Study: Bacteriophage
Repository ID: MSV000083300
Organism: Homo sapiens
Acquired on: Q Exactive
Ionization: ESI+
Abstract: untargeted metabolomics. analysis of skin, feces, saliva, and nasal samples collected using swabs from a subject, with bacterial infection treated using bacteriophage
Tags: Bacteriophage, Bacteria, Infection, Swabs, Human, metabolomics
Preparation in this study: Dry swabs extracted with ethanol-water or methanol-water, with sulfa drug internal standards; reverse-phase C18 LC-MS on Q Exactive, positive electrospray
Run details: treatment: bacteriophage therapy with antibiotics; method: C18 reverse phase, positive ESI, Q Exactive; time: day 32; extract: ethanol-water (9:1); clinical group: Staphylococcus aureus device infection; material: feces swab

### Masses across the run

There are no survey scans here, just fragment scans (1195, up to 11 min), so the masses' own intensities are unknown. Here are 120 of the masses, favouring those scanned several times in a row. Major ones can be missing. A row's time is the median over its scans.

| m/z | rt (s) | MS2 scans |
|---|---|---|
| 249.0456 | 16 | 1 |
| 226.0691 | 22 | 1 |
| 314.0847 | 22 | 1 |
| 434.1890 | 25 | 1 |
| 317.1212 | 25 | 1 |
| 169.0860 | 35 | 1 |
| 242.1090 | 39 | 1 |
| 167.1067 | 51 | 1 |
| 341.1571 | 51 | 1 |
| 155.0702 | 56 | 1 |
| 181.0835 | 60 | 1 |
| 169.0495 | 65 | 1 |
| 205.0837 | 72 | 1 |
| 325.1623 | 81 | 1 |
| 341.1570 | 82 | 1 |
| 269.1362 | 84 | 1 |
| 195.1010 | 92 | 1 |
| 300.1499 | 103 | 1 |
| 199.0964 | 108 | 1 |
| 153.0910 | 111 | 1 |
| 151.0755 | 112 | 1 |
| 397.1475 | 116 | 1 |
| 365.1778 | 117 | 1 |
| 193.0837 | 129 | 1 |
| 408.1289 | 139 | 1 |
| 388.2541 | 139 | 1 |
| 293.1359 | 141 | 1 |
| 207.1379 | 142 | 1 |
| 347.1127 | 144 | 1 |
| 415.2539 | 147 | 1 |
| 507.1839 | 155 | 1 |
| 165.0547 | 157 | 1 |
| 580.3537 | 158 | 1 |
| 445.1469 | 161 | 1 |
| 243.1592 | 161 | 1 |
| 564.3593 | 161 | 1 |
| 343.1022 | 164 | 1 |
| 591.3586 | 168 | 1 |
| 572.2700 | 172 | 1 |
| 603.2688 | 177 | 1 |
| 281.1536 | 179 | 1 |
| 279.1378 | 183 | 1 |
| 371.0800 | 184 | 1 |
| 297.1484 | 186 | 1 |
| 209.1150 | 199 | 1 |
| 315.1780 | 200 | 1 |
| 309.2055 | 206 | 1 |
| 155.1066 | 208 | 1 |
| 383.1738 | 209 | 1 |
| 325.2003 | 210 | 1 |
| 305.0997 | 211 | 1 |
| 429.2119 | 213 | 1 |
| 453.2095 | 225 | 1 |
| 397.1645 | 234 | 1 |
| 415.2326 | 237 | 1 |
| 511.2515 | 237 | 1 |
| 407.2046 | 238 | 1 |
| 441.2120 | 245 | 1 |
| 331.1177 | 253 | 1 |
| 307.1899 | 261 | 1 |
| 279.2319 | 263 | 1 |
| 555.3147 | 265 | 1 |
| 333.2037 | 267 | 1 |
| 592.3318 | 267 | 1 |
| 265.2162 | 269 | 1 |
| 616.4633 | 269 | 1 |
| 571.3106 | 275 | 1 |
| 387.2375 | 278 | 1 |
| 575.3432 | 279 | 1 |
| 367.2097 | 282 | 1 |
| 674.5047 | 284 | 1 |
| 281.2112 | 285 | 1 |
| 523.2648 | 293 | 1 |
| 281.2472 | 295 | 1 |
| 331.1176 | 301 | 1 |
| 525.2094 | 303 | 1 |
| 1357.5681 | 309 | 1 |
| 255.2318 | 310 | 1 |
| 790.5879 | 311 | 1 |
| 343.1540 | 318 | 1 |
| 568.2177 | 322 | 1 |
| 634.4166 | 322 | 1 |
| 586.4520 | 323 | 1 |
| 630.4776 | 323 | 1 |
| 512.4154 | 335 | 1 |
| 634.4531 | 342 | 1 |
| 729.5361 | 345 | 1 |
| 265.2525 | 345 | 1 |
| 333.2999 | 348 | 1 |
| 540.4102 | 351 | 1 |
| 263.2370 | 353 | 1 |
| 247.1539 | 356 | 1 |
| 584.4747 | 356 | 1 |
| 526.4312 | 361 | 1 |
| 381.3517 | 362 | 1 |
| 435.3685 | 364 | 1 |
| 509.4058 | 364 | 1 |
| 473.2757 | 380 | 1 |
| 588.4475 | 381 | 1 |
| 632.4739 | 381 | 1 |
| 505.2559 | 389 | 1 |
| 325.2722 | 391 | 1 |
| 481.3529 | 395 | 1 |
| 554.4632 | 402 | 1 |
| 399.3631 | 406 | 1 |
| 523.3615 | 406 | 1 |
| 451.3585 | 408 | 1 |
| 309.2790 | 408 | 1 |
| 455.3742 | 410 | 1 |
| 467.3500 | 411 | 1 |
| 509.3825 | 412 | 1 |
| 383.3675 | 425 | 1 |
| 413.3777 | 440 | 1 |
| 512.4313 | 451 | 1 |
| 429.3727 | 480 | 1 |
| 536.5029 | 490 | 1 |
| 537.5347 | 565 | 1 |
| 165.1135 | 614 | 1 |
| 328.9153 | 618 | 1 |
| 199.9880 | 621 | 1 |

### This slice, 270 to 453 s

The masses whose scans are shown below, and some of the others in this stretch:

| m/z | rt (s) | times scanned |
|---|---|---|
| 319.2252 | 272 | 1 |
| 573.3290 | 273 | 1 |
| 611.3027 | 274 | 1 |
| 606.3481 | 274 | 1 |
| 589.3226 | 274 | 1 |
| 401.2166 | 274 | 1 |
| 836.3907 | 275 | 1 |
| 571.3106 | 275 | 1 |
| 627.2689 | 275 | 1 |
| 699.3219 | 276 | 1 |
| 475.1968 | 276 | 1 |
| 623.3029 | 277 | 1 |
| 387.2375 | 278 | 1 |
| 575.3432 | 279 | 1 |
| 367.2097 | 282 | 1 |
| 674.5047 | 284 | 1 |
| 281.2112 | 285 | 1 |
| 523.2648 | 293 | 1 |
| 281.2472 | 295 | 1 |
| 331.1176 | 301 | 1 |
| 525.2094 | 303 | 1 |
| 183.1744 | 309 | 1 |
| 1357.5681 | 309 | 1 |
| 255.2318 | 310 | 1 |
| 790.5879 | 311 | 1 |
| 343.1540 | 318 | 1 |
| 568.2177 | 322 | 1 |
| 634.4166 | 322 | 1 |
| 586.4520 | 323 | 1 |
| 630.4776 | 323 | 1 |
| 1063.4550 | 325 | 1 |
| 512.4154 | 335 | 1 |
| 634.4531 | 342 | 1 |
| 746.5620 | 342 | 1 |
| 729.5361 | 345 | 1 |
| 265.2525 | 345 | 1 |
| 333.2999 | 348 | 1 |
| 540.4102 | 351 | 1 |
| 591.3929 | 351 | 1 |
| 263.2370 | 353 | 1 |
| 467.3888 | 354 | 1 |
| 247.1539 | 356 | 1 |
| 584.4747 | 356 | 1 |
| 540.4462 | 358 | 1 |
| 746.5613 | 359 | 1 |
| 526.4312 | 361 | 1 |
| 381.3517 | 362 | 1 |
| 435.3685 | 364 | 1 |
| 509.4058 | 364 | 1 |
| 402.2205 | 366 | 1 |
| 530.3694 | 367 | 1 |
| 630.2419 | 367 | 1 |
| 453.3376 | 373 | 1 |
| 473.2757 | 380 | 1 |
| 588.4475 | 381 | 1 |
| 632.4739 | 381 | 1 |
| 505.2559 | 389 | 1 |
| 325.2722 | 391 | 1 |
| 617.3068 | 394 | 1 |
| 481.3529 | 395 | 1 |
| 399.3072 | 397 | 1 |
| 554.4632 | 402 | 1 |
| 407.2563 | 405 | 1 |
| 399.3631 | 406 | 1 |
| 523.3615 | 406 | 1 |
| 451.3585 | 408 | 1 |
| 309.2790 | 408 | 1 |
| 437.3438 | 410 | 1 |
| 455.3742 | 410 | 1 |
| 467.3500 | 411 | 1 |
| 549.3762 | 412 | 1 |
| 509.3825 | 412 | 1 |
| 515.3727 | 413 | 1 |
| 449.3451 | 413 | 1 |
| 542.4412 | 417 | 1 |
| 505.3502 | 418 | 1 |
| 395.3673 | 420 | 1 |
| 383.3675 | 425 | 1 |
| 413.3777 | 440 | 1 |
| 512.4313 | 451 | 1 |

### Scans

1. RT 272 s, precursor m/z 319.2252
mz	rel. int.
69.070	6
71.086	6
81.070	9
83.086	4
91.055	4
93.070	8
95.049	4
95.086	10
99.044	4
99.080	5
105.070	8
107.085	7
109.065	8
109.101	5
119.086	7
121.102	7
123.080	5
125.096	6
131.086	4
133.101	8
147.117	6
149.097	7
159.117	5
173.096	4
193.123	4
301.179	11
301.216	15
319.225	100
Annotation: Ion formula probably C18H32NaO3+. This ion alone may not settle the call.
Assigned peaks: 319.225: C18H32NaO3+ precursor; 193.123: C12H17O2+; 159.117: C12H15+; 149.097: C10H13O+; 147.117: C11H15+; 133.101: C10H13+; 131.086: C10H11+; 125.096: C8H13O+; 123.080: C8H11O+; 121.102: C9H13+; 119.086: C9H11+; 109.101: C8H13+; 109.065: C7H9O+; 107.085: C8H11+; 105.070: C8H9+; 99.080: C6H11O+; 99.044: C5H7O2+; 95.086: C7H11+; 95.049: C6H7O+; 93.070: C7H9+; 91.055: C7H7+; 83.086: C6H11+; 81.070: C6H9+; 71.086: C5H11+; 69.070: C5H9+

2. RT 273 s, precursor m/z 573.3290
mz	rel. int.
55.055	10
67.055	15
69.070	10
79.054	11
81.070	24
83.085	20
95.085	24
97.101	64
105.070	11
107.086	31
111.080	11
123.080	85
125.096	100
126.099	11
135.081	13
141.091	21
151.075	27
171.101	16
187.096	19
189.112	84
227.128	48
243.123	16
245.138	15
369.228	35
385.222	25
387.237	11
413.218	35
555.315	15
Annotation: Formula candidates: C30H45N4O7+ 0.57. The first would be C30H44N4O7 as [M+H]+. Under C30H45N4O7+: fragments: 413.218 C22H29N4O4+, 385.222 C20H33O7+, 245.138 C12H21O5+, 243.123 C12H19O5+, 227.128 C12H19O4+, 189.112 C9H17O4+, 187.096 C9H15O4+, 171.101 C9H15O3+, 151.075 C9H11O2+, 141.091 C8H13O2+, 135.081 C9H11O+, 125.096 C8H13O+, 123.080 C8H11O+, 111.080 C7H11O+, 107.086 C8H11+, 105.070 C8H9+, 97.101 C7H13+, 95.085 C7H11+, 83.085 C6H11+, 81.070 C6H9+, 79.054 C6H7+, 69.070 C5H9+, 67.055 C5H7+, 55.055 C4H7+.

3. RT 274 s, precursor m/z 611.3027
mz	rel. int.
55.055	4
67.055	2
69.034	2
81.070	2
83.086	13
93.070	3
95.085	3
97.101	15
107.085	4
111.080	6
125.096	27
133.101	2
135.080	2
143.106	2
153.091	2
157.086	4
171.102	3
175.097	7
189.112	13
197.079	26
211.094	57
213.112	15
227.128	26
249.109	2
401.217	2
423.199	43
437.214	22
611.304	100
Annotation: Ion formula probably C29H48NaO12+.
Assigned peaks: 611.304: C29H48NaO12+ precursor; 437.214: C21H34NaO8+; 423.199: C20H32NaO8+; 227.128: C12H19O4+; 213.112: C11H17O4+; 211.094: C9H16NaO4+; 197.079: C8H14NaO4+; 189.112: C9H17O4+; 175.097: C8H15O4+; 171.102: C9H15O3+; 157.086: C8H13O3+; 153.091: C9H13O2+; 125.096: C8H13O+; 111.080: C7H11O+; 107.085: C8H11+; 97.101: C7H13+; 95.085: C7H11+; 93.070: C7H9+; 83.086: C6H11+; 55.055: C4H7+

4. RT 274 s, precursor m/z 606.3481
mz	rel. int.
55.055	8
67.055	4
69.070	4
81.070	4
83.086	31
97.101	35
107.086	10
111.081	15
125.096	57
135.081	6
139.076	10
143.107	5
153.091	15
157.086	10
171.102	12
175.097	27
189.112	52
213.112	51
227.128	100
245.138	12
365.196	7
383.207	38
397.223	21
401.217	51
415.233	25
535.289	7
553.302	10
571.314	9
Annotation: Ion formula probably C29H52NO12+.
Assigned peaks: 553.302: C29H45O10+ (2 H2O + NH3 lost); 535.289: C29H43O9+; 415.233: C21H35O8+; 401.217: C20H33O8+; 397.223: C21H33O7+; 383.207: C20H31O7+; 245.138: C12H21O5+; 227.128: C12H19O4+; 213.112: C11H17O4+; 189.112: C9H17O4+; 175.097: C8H15O4+; 171.102: C9H15O3+; 157.086: C8H13O3+; 153.091: C9H13O2+; 143.107: C8H15O2+; 139.076: C8H11O2+; 135.081: C9H11O+; 125.096: C8H13O+; 111.081: C7H11O+; 107.086: C8H11+; 97.101: C7H13+; 83.086: C6H11+; 67.055: C5H7+; 55.055: C4H7+

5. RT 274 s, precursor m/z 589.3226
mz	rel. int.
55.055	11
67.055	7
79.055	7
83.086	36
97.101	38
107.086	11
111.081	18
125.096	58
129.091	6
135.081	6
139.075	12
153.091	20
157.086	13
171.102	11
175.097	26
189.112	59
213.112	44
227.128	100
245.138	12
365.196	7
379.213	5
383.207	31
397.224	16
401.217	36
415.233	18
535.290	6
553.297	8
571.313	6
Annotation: Ion formula probably C29H49O12+.
Assigned peaks: 571.313: C29H47O11+ (H2O lost); 535.290: C29H43O9+ (3 H2O lost); 415.233: C21H35O8+; 401.217: C20H33O8+; 397.224: C21H33O7+; 383.207: C20H31O7+; 379.213: C21H31O6+; 365.196: C20H29O6+; 245.138: C12H21O5+; 227.128: C12H19O4+; 213.112: C11H17O4+; 189.112: C9H17O4+; 175.097: C8H15O4+; 171.102: C9H15O3+; 157.086: C8H13O3+; 153.091: C9H13O2+; 139.075: C8H11O2+; 135.081: C9H11O+; 129.091: C7H13O2+; 125.096: C8H13O+; 111.081: C7H11O+; 107.086: C8H11+; 97.101: C7H13+; 83.086: C6H11+; 79.055: C6H7+; 67.055: C5H7+; 55.055: C4H7+

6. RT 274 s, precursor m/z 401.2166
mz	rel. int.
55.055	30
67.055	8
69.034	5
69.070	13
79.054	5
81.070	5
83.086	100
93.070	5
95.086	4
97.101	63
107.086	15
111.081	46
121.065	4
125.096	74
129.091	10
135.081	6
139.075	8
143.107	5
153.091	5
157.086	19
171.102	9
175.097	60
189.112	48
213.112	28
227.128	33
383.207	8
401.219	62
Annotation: Ion formula probably C20H33O8+.
Assigned peaks: 401.219: C20H33O8+ precursor; 383.207: C20H31O7+ (H2O lost); 227.128: C12H19O4+; 213.112: C11H17O4+; 189.112: C9H17O4+; 175.097: C8H15O4+; 171.102: C9H15O3+; 157.086: C8H13O3+; 153.091: C9H13O2+; 143.107: C8H15O2+; 139.075: C8H11O2+; 135.081: C9H11O+; 129.091: C7H13O2+; 125.096: C8H13O+; 121.065: C8H9O+; 111.081: C7H11O+; 107.086: C8H11+; 97.101: C7H13+; 93.070: C7H9+; 83.086: C6H11+; 81.070: C6H9+; 79.054: C6H7+; 69.070: C5H9+; 69.034: C4H5O+; 67.055: C5H7+; 55.055: C4H7+

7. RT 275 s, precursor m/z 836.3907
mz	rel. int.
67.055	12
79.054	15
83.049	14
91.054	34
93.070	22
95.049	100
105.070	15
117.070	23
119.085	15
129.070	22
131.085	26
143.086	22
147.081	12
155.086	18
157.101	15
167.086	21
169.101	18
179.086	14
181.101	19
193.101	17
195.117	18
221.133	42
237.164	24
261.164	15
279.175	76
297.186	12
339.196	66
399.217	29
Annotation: Fragments with one fitting formula: 169.101 C13H13+, 157.101 C12H13+, 155.086 C12H11+, 143.086 C11H11+, 131.085 C10H11+, 129.070 C10H9+, 119.085 C9H11+, 117.070 C9H9+, 105.070 C8H9+, 95.049 C6H7O+, 93.070 C7H9+, 91.054 C7H7+, 83.049 C5H7O+, 79.054 C6H7+, 67.055 C5H7+. Often a marker: 91.054 (benzyl or tropylium); isomers are possible.

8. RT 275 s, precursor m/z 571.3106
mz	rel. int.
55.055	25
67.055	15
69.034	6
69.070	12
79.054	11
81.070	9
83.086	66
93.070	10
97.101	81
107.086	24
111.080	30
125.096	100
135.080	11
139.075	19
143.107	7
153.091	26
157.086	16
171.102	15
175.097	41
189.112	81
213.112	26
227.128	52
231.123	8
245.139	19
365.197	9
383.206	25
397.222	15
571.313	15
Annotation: C29H47O11+; most likely C29H46O11 as [M+H]+. No structure assigned.
Assigned peaks: 571.313: C29H47O11+ precursor; 397.222: C21H33O7+; 383.206: C20H31O7+; 365.197: C20H29O6+; 245.139: C12H21O5+; 231.123: C11H19O5+; 227.128: C12H19O4+; 213.112: C11H17O4+; 189.112: C9H17O4+; 175.097: C8H15O4+; 171.102: C9H15O3+; 157.086: C8H13O3+; 153.091: C9H13O2+; 143.107: C8H15O2+; 139.075: C8H11O2+; 135.080: C9H11O+; 125.096: C8H13O+; 111.080: C7H11O+; 107.086: C8H11+; 97.101: C7H13+; 93.070: C7H9+; 83.086: C6H11+; 81.070: C6H9+; 79.054: C6H7+; 69.070: C5H9+; 69.034: C4H5O+; 67.055: C5H7+; 55.055: C4H7+

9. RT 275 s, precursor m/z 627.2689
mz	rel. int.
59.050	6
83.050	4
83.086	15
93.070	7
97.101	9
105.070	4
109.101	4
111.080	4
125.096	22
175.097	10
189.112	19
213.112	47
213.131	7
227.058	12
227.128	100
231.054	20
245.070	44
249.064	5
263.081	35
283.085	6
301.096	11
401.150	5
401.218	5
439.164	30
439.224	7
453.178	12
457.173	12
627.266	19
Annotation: Fragments with one fitting formula: 125.096 C8H13O+, 97.101 C7H13+, 93.070 C7H9+, 83.086 C6H11+.

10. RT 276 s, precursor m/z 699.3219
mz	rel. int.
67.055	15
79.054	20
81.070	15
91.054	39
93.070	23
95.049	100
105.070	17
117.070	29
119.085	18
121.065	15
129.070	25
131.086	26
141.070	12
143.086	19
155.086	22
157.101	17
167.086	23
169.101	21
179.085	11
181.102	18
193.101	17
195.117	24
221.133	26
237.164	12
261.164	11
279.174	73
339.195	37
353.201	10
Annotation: Ion formula probably C34H51O15+.
Assigned peaks: 339.195: C22H27O3+; 279.174: C20H23O+; 261.164: C20H21+; 237.164: C18H21+; 221.133: C17H17+; 195.117: C15H15+; 193.101: C15H13+; 181.102: C14H13+; 179.085: C14H11+; 169.101: C13H13+; 167.086: C13H11+; 157.101: C12H13+; 155.086: C12H11+; 143.086: C11H11+; 141.070: C11H9+; 131.086: C10H11+; 129.070: C10H9+; 121.065: C8H9O+; 119.085: C9H11+; 117.070: C9H9+; 105.070: C8H9+; 95.049: C6H7O+; 93.070: C7H9+; 91.054: C7H7+; 81.070: C6H9+; 79.054: C6H7+; 67.055: C5H7+

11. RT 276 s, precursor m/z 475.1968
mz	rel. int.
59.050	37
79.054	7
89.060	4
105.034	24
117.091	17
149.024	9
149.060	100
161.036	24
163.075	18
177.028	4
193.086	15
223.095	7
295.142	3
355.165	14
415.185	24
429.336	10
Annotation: C25H31O9+; most likely C25H30O9 as [M+H]+. No structure assigned. Likely class: Benzene and substituted derivatives. This scan alone may not settle the call.
Assigned peaks: 193.086: C11H13O3+; 163.075: C10H11O2+; 149.060: C9H9O2+; 149.024: C8H5O3+; 117.091: C6H13O2+; 105.034: C7H5O+; 89.060: C4H9O2+; 79.054: C6H7+; 59.050: C3H7O+

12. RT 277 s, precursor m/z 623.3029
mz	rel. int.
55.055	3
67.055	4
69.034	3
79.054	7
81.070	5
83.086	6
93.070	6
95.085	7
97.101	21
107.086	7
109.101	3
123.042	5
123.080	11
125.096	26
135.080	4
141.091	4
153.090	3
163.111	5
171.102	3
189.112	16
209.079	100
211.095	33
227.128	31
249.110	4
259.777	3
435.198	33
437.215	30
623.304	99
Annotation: Ion formula probably C30H48NaO12+.
Assigned peaks: 623.304: C30H48NaO12+ precursor; 437.215: C21H34NaO8+; 435.198: C21H32NaO8+; 249.110: C12H18NaO4+; 227.128: C12H19O4+; 211.095: C9H16NaO4+; 209.079: C9H14NaO4+; 189.112: C9H17O4+; 163.111: C11H15O+; 135.080: C9H11O+; 125.096: C8H13O+; 123.080: C8H11O+; 123.042: C5H8NaO2+; 107.086: C8H11+; 97.101: C7H13+; 95.085: C7H11+; 93.070: C7H9+; 83.086: C6H11+; 81.070: C6H9+; 79.054: C6H7+

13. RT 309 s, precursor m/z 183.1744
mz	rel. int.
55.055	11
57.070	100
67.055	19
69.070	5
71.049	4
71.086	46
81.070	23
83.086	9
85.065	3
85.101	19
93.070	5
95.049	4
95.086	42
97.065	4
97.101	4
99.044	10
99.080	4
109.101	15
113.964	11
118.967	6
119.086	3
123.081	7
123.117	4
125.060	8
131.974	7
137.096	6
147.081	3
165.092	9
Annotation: Likely Dodecanoic acid, CCCCCCCCCCCC(=O)O or a close isomer (C12H24O2, [M+H-H2O]+).
Assigned peaks: 109.101: C8H13+ (C4H10O lost); 99.080: C6H11O+ (C6H12 lost); 97.065: C6H9O+ (C6H14 lost); 95.086: C7H11+ (C5H12O lost); 93.070: C7H9+; 85.101: C6H13+ (C6H10O lost); 83.086: C6H11+; 81.070: C6H9+; 71.086: C5H11+; 71.049: C4H7O+; 69.070: C5H9+; 67.055: C5H7+; 57.070: C4H9+; 55.055: C4H7+

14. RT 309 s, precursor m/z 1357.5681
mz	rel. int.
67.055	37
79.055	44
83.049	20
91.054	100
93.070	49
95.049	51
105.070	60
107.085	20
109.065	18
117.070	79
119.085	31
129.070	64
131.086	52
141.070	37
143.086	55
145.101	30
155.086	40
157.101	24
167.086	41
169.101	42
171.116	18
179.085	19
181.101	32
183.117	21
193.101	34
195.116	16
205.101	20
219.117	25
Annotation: Fragments with one fitting formula: 169.101 C13H13+, 157.101 C12H13+, 155.086 C12H11+, 145.101 C11H13+, 143.086 C11H11+, 141.070 C11H9+, 131.086 C10H11+, 129.070 C10H9+, 119.085 C9H11+, 117.070 C9H9+, 109.065 C7H9O+, 107.085 C8H11+, 105.070 C8H9+, 95.049 C6H7O+, 93.070 C7H9+, 91.054 C7H7+, 83.049 C5H7O+, 79.055 C6H7+, 67.055 C5H7+. Often a marker: 91.054 (benzyl or tropylium); isomers are possible.

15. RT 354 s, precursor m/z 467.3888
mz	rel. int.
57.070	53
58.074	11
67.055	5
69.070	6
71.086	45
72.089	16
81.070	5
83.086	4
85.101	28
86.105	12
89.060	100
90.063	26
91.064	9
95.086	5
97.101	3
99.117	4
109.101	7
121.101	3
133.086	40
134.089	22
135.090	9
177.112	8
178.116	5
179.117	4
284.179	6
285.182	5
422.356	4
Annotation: Ion formula probably C32H51O2+.
Assigned peaks: 109.101: C8H13+; 95.086: C7H11+; 85.101: C6H13+; 81.070: C6H9+; 71.086: C5H11+; 69.070: C5H9+; 67.055: C5H7+; 57.070: C4H9+

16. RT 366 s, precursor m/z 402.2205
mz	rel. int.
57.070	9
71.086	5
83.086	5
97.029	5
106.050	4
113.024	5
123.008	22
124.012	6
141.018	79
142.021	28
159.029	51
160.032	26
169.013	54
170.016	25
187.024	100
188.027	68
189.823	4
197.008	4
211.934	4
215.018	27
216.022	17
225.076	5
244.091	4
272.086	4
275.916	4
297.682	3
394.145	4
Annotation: Fragments with one fitting formula: 159.029 C6H7O5+, 141.018 C6H5O4+, 71.086 C5H11+.

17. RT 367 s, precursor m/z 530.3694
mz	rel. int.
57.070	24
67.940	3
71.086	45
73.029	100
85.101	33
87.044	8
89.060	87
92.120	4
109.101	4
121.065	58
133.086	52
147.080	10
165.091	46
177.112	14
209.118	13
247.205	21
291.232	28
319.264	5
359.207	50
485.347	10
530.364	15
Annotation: [M+NH4]+ of C28H48O8; a weak lead is CCCCCCCCc1ccc(OCCOCCOCCOCCOCCOCCOCC=O)cc1 or something close to it.
Assigned peaks: 530.364: C28H52NO8+ precursor; 485.347: C27H49O7+ (CH3NO lost); 359.207: C18H31O7+; 319.264: C21H35O2+; 291.232: C19H31O2+; 209.118: C12H17O3+; 165.091: C10H13O2+; 147.080: C10H11O+; 121.065: C8H9O+; 109.101: C8H13+; 87.044: C4H7O2+; 85.101: C6H13+; 73.029: C3H5O2+; 71.086: C5H11+; 57.070: C4H9+

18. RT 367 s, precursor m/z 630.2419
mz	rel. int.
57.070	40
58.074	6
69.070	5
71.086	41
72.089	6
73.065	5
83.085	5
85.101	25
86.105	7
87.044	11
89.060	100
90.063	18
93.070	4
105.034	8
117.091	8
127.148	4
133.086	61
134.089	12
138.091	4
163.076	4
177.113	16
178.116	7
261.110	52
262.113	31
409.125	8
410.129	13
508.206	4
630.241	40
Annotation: Fragments with one fitting formula: 133.086 C6H13O3+, 117.091 C6H13O2+, 89.060 C4H9O2+, 87.044 C4H7O2+, 85.101 C6H13+, 71.086 C5H11+, 57.070 C4H9+. Often a marker: 133.086 (polyethylene glycol unit), 89.060 (polyethylene glycol unit); isomers are possible. Formula candidates: C32H37N3NaO9+ 0.11.

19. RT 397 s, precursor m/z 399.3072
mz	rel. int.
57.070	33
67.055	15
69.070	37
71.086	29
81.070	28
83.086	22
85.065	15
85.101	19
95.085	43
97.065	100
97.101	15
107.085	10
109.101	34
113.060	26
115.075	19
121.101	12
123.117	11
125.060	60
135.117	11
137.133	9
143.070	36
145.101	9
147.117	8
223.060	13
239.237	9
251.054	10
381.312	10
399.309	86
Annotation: Fragments with one fitting formula: 147.117 C11H15+, 145.101 C11H13+, 143.070 C7H11O3+, 137.133 C10H17+, 135.117 C10H15+, 125.060 C7H9O2+, 123.117 C9H15+, 121.101 C9H13+, 115.075 C6H11O2+, 113.060 C6H9O2+, 109.101 C8H13+, 107.085 C8H11+, 97.101 C7H13+, 97.065 C6H9O+, 95.085 C7H11+, 85.101 C6H13+, 85.065 C5H9O+, 83.086 C6H11+, 81.070 C6H9+, 71.086 C5H11+, 69.070 C5H9+, 67.055 C5H7+, 57.070 C4H9+.

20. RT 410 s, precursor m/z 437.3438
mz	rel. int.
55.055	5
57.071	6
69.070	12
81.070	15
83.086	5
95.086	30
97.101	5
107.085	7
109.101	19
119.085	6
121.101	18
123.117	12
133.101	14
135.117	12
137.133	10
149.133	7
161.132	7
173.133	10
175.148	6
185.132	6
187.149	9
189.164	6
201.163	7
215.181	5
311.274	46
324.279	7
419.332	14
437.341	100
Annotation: Neutral losses: H2O to 419.332. Fragments with one fitting formula: 173.133 C13H17+, 161.132 C12H17+, 149.133 C11H17+, 137.133 C10H17+, 135.117 C10H15+, 133.101 C10H13+, 123.117 C9H15+, 121.101 C9H13+, 119.085 C9H11+, 109.101 C8H13+, 107.085 C8H11+, 97.101 C7H13+, 95.086 C7H11+, 83.086 C6H11+, 81.070 C6H9+, 69.070 C5H9+, 55.055 C4H7+.

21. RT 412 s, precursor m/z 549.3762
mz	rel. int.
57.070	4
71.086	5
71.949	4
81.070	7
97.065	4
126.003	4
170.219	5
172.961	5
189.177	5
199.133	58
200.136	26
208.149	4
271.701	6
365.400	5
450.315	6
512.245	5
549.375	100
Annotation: Ion formula probably C30H54NaO7+. This ion alone may not settle the call.
Assigned peaks: 549.375: C30H54NaO7+ precursor; 199.133: C11H19O3+; 97.065: C6H9O+; 81.070: C6H9+; 71.086: C5H11+; 57.070: C4H9+

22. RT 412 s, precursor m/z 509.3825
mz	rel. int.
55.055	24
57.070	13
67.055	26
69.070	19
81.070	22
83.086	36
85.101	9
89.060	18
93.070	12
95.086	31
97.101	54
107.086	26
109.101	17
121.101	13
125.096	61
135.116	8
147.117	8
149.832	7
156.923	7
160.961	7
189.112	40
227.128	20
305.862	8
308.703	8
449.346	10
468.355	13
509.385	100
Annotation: Ion formula probably C30H53O6+.
Assigned peaks: 509.385: C30H53O6+ precursor; 227.128: C12H19O4+; 189.112: C9H17O4+; 147.117: C11H15+; 125.096: C8H13O+; 121.101: C9H13+; 109.101: C8H13+; 107.086: C8H11+; 97.101: C7H13+; 95.086: C7H11+; 93.070: C7H9+; 85.101: C6H13+; 83.086: C6H11+; 81.070: C6H9+; 69.070: C5H9+; 67.055: C5H7+; 57.070: C4H9+; 55.055: C4H7+

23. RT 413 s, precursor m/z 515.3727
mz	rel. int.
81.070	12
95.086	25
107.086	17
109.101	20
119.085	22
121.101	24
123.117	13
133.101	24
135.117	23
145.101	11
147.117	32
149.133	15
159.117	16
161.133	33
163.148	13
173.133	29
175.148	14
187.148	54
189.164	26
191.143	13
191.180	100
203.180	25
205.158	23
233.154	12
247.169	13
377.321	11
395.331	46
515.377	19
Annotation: C32H51O5+; most likely C32H50O5 as [M+H]+. No structure assigned.
Candidates for C32H50O5 [M+H]+, with the chance of each: COC(=O)C12CCC(C(C)=O)C1C1CCC3C4(C)CCC(OC(C)=O)C(C)(C)C4CCC3(C)C1(C)CC2, p=13%; not listed, p=87%
Assigned peaks: 515.377: C32H51O5+ precursor; 395.331: C28H43O+; 377.321: C28H41+; 247.169: C16H23O2+; 233.154: C15H21O2+; 205.158: C14H21O+; 203.180: C15H23+; 191.180: C14H23+; 191.143: C13H19O+; 189.164: C14H21+; 187.148: C14H19+; 175.148: C13H19+; 173.133: C13H17+; 163.148: C12H19+; 161.133: C12H17+; 159.117: C12H15+; 149.133: C11H17+; 147.117: C11H15+; 145.101: C11H13+; 135.117: C10H15+; 133.101: C10H13+; 123.117: C9H15+; 121.101: C9H13+; 119.085: C9H11+; 109.101: C8H13+; 107.086: C8H11+; 95.086: C7H11+; 81.070: C6H9+

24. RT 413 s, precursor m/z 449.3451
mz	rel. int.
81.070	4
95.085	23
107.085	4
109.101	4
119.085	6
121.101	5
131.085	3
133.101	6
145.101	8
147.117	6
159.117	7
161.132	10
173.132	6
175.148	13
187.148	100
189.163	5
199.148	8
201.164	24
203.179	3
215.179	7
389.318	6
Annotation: Ion formula probably C27H46NO4+. What was isolated is the M+1 isotope of that ion.

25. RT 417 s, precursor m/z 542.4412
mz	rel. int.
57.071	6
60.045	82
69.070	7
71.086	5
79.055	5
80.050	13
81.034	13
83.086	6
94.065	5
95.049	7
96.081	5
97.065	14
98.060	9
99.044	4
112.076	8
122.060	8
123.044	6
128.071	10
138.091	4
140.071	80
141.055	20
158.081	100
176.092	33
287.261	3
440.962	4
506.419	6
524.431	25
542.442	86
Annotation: Ion formula probably C31H60NO6+. This scan alone may not settle the call.
Assigned peaks: 542.442: C31H60NO6+ precursor; 524.431: C31H58NO5+ (H2O lost); 176.092: C7H14NO4+; 158.081: C7H12NO3+; 141.055: C7H9O3+; 140.071: C7H10NO2+; 128.071: C6H10NO2+; 123.044: C7H7O2+; 122.060: C7H8NO+; 112.076: C6H10NO+; 99.044: C5H7O2+; 98.060: C5H8NO+; 97.065: C6H9O+; 96.081: C6H10N+; 95.049: C6H7O+; 94.065: C6H8N+; 83.086: C6H11+; 81.034: C5H5O+; 80.050: C5H6N+; 79.055: C6H7+; 71.086: C5H11+; 69.070: C5H9+; 60.045: C2H6NO+; 57.071: C4H9+

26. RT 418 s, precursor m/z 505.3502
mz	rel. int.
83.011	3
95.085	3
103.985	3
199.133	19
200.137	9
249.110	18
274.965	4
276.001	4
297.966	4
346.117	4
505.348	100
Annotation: Ion formula probably C28H50NaO6+.
Assigned peaks: 505.348: C28H50NaO6+ precursor; 249.110: C12H18NaO4+; 199.133: C11H19O3+; 95.085: C7H11+; 83.011: C2H4NaO2+

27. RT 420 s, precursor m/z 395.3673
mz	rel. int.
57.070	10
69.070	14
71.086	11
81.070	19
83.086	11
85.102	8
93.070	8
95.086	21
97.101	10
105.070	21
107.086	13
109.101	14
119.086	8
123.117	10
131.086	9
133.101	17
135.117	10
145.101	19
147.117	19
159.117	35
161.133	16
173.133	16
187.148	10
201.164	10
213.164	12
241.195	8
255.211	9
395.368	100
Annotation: C29H47+; most likely C29H50O2 as [M+H-2H2O]+. No structure assigned. Likely class: Steroids and steroid derivatives.
Assigned peaks: 395.368: C29H47+ precursor; 255.211: C19H27+; 241.195: C18H25+; 213.164: C16H21+; 201.164: C15H21+; 187.148: C14H19+; 173.133: C13H17+; 161.133: C12H17+; 159.117: C12H15+; 147.117: C11H15+; 145.101: C11H13+; 135.117: C10H15+; 133.101: C10H13+; 131.086: C10H11+; 123.117: C9H15+; 119.086: C9H11+; 109.101: C8H13+; 107.086: C8H11+; 105.070: C8H9+; 97.101: C7H13+; 95.086: C7H11+; 93.070: C7H9+; 85.102: C6H13+; 83.086: C6H11+; 81.070: C6H9+; 71.086: C5H11+; 69.070: C5H9+; 57.070: C4H9+

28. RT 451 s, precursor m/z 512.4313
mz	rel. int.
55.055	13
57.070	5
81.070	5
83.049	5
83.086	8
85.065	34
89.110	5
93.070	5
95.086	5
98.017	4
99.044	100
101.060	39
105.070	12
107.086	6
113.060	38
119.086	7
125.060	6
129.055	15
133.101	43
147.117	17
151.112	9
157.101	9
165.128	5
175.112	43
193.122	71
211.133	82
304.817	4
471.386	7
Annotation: C30H58NO5+; most likely C30H54O5 as [M+NH4]+. No structure assigned.
Assigned peaks: 211.133: C12H19O3+; 193.122: C12H17O2+; 175.112: C12H15O+; 165.128: C11H17O+; 157.101: C12H13+; 151.112: C10H15O+; 147.117: C11H15+; 133.101: C10H13+; 129.055: C6H9O3+; 125.060: C7H9O2+; 119.086: C9H11+; 113.060: C6H9O2+; 107.086: C8H11+; 105.070: C8H9+; 101.060: C5H9O2+; 99.044: C5H7O2+; 95.086: C7H11+; 93.070: C7H9+; 85.065: C5H9O+; 83.086: C6H11+; 83.049: C5H7O+; 81.070: C6H9+; 57.070: C4H9+; 55.055: C4H7+

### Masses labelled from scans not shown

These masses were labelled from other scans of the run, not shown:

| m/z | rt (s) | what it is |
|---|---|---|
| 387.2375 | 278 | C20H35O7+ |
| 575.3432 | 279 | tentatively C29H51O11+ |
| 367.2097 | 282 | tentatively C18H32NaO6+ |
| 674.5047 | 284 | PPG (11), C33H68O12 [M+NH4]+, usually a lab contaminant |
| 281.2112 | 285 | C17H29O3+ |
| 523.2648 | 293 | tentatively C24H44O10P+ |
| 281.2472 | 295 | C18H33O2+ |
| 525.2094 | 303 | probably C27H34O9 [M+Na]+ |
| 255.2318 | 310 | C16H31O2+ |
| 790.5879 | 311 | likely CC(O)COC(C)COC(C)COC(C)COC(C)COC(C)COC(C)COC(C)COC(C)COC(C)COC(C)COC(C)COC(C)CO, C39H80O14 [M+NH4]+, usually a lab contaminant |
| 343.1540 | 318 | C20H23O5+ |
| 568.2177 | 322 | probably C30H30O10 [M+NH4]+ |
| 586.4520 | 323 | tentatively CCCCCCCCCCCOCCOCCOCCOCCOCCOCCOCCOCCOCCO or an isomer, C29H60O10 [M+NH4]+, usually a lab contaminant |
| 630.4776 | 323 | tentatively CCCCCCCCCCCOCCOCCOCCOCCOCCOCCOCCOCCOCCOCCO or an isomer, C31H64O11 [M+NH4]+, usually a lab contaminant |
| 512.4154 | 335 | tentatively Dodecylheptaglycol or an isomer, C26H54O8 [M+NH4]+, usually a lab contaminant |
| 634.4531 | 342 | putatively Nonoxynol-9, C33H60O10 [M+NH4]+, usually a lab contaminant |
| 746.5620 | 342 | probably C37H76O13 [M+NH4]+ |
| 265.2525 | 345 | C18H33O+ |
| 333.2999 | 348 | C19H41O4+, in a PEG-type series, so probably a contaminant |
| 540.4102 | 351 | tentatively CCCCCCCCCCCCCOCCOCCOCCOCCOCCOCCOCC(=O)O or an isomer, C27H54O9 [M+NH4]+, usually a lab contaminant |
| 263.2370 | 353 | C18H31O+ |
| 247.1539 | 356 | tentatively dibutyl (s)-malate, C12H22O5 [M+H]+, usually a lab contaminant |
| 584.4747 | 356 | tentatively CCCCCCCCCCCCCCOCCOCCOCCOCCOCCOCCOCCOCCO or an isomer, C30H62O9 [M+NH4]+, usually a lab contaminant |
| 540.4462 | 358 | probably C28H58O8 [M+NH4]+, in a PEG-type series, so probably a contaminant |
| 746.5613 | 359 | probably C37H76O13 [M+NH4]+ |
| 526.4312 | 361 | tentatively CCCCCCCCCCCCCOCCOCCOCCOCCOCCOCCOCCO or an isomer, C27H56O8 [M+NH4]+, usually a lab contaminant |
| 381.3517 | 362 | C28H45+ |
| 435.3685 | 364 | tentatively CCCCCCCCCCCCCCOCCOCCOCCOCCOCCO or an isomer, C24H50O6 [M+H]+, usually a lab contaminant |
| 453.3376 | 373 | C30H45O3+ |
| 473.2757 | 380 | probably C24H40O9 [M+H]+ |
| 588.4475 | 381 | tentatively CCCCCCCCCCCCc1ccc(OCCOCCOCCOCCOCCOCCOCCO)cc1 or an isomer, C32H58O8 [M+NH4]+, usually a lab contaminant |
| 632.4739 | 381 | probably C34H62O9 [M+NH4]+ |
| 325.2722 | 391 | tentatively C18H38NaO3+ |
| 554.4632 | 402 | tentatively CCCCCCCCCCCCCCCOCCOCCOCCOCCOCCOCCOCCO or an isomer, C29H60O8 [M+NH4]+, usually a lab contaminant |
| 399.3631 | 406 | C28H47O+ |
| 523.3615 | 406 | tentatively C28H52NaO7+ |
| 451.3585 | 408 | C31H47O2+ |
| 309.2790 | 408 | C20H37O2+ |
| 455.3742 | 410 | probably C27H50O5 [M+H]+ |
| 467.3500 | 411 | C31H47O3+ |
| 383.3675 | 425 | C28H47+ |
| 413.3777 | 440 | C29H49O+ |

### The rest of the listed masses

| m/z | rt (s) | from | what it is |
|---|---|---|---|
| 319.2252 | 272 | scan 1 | tentatively C18H32NaO3+ |
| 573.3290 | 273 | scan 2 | unassigned |
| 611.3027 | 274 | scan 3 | tentatively C29H48NaO12+ |
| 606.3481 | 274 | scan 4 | tentatively C29H52NO12+ |
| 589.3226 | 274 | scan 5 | tentatively C29H49O12+ |
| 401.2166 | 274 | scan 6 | tentatively C20H33O8+ |
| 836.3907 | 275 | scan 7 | unassigned |
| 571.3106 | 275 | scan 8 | probably C29H46O11 [M+H]+ |
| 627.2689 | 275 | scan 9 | unassigned |
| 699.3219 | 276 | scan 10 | tentatively C34H51O15+ |
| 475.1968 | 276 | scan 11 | probably C25H30O9 [M+H]+ |
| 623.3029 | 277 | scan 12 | tentatively C30H48NaO12+ |
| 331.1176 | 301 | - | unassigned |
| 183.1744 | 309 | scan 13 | likely Dodecanoic acid or an isomer, C12H24O2 [M+H-H2O]+ |
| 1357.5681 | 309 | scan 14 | unassigned |
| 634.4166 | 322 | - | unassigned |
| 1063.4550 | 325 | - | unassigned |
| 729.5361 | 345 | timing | probably [M+H]+ of the molecule that gives 746.5620 (C37H76O13) |
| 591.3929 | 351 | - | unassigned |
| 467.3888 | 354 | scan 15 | tentatively C32H51O2+ |
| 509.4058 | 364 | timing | probably [M+H]+ of the molecule that gives 526.4312 (tentatively CCCCCCCCCCCCCOCCOCCOCCOCCOCCOCCOCCO or an isomer), usually a lab contaminant |
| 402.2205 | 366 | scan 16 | unassigned |
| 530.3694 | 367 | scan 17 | tentatively CCCCCCCCc1ccc(OCCOCCOCCOCCOCCOCCOCC=O)cc1 or an isomer, C28H48O8 [M+NH4]+, usually a lab contaminant |
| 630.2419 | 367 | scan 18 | unassigned |
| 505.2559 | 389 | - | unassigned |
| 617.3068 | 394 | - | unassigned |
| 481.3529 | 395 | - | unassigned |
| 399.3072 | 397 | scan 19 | unassigned |
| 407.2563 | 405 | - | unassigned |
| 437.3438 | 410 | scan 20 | unassigned |
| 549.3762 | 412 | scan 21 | tentatively C30H54NaO7+ |
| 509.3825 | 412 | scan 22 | tentatively C30H53O6+ |
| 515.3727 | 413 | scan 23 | probably C32H50O5 [M+H]+ |
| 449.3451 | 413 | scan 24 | perhaps an isotope peak of C27H46NO4+ |
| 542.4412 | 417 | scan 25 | tentatively C31H60NO6+ |
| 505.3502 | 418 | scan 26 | tentatively C28H50NaO6+ |
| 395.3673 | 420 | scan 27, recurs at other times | probably C29H50O2 [M+H-2H2O]+ (perhaps background, or a peak's tail) |
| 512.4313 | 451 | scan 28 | probably C30H54O5 [M+NH4]+ |

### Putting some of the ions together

- At 342 s, 2 masses probably come from one molecule, C37H76O13: 746.5620 [M+NH4]+ and 729.5361 [M+H]+.
- At 361 s, 2 masses probably come from one molecule, tentatively CCCCCCCCCCCCCOCCOCCOCCOCCOCCOCCOCCO or an isomer (C27H56O8), usually a lab contaminant: 526.4312 [M+NH4]+ and 509.4058 [M+H]+.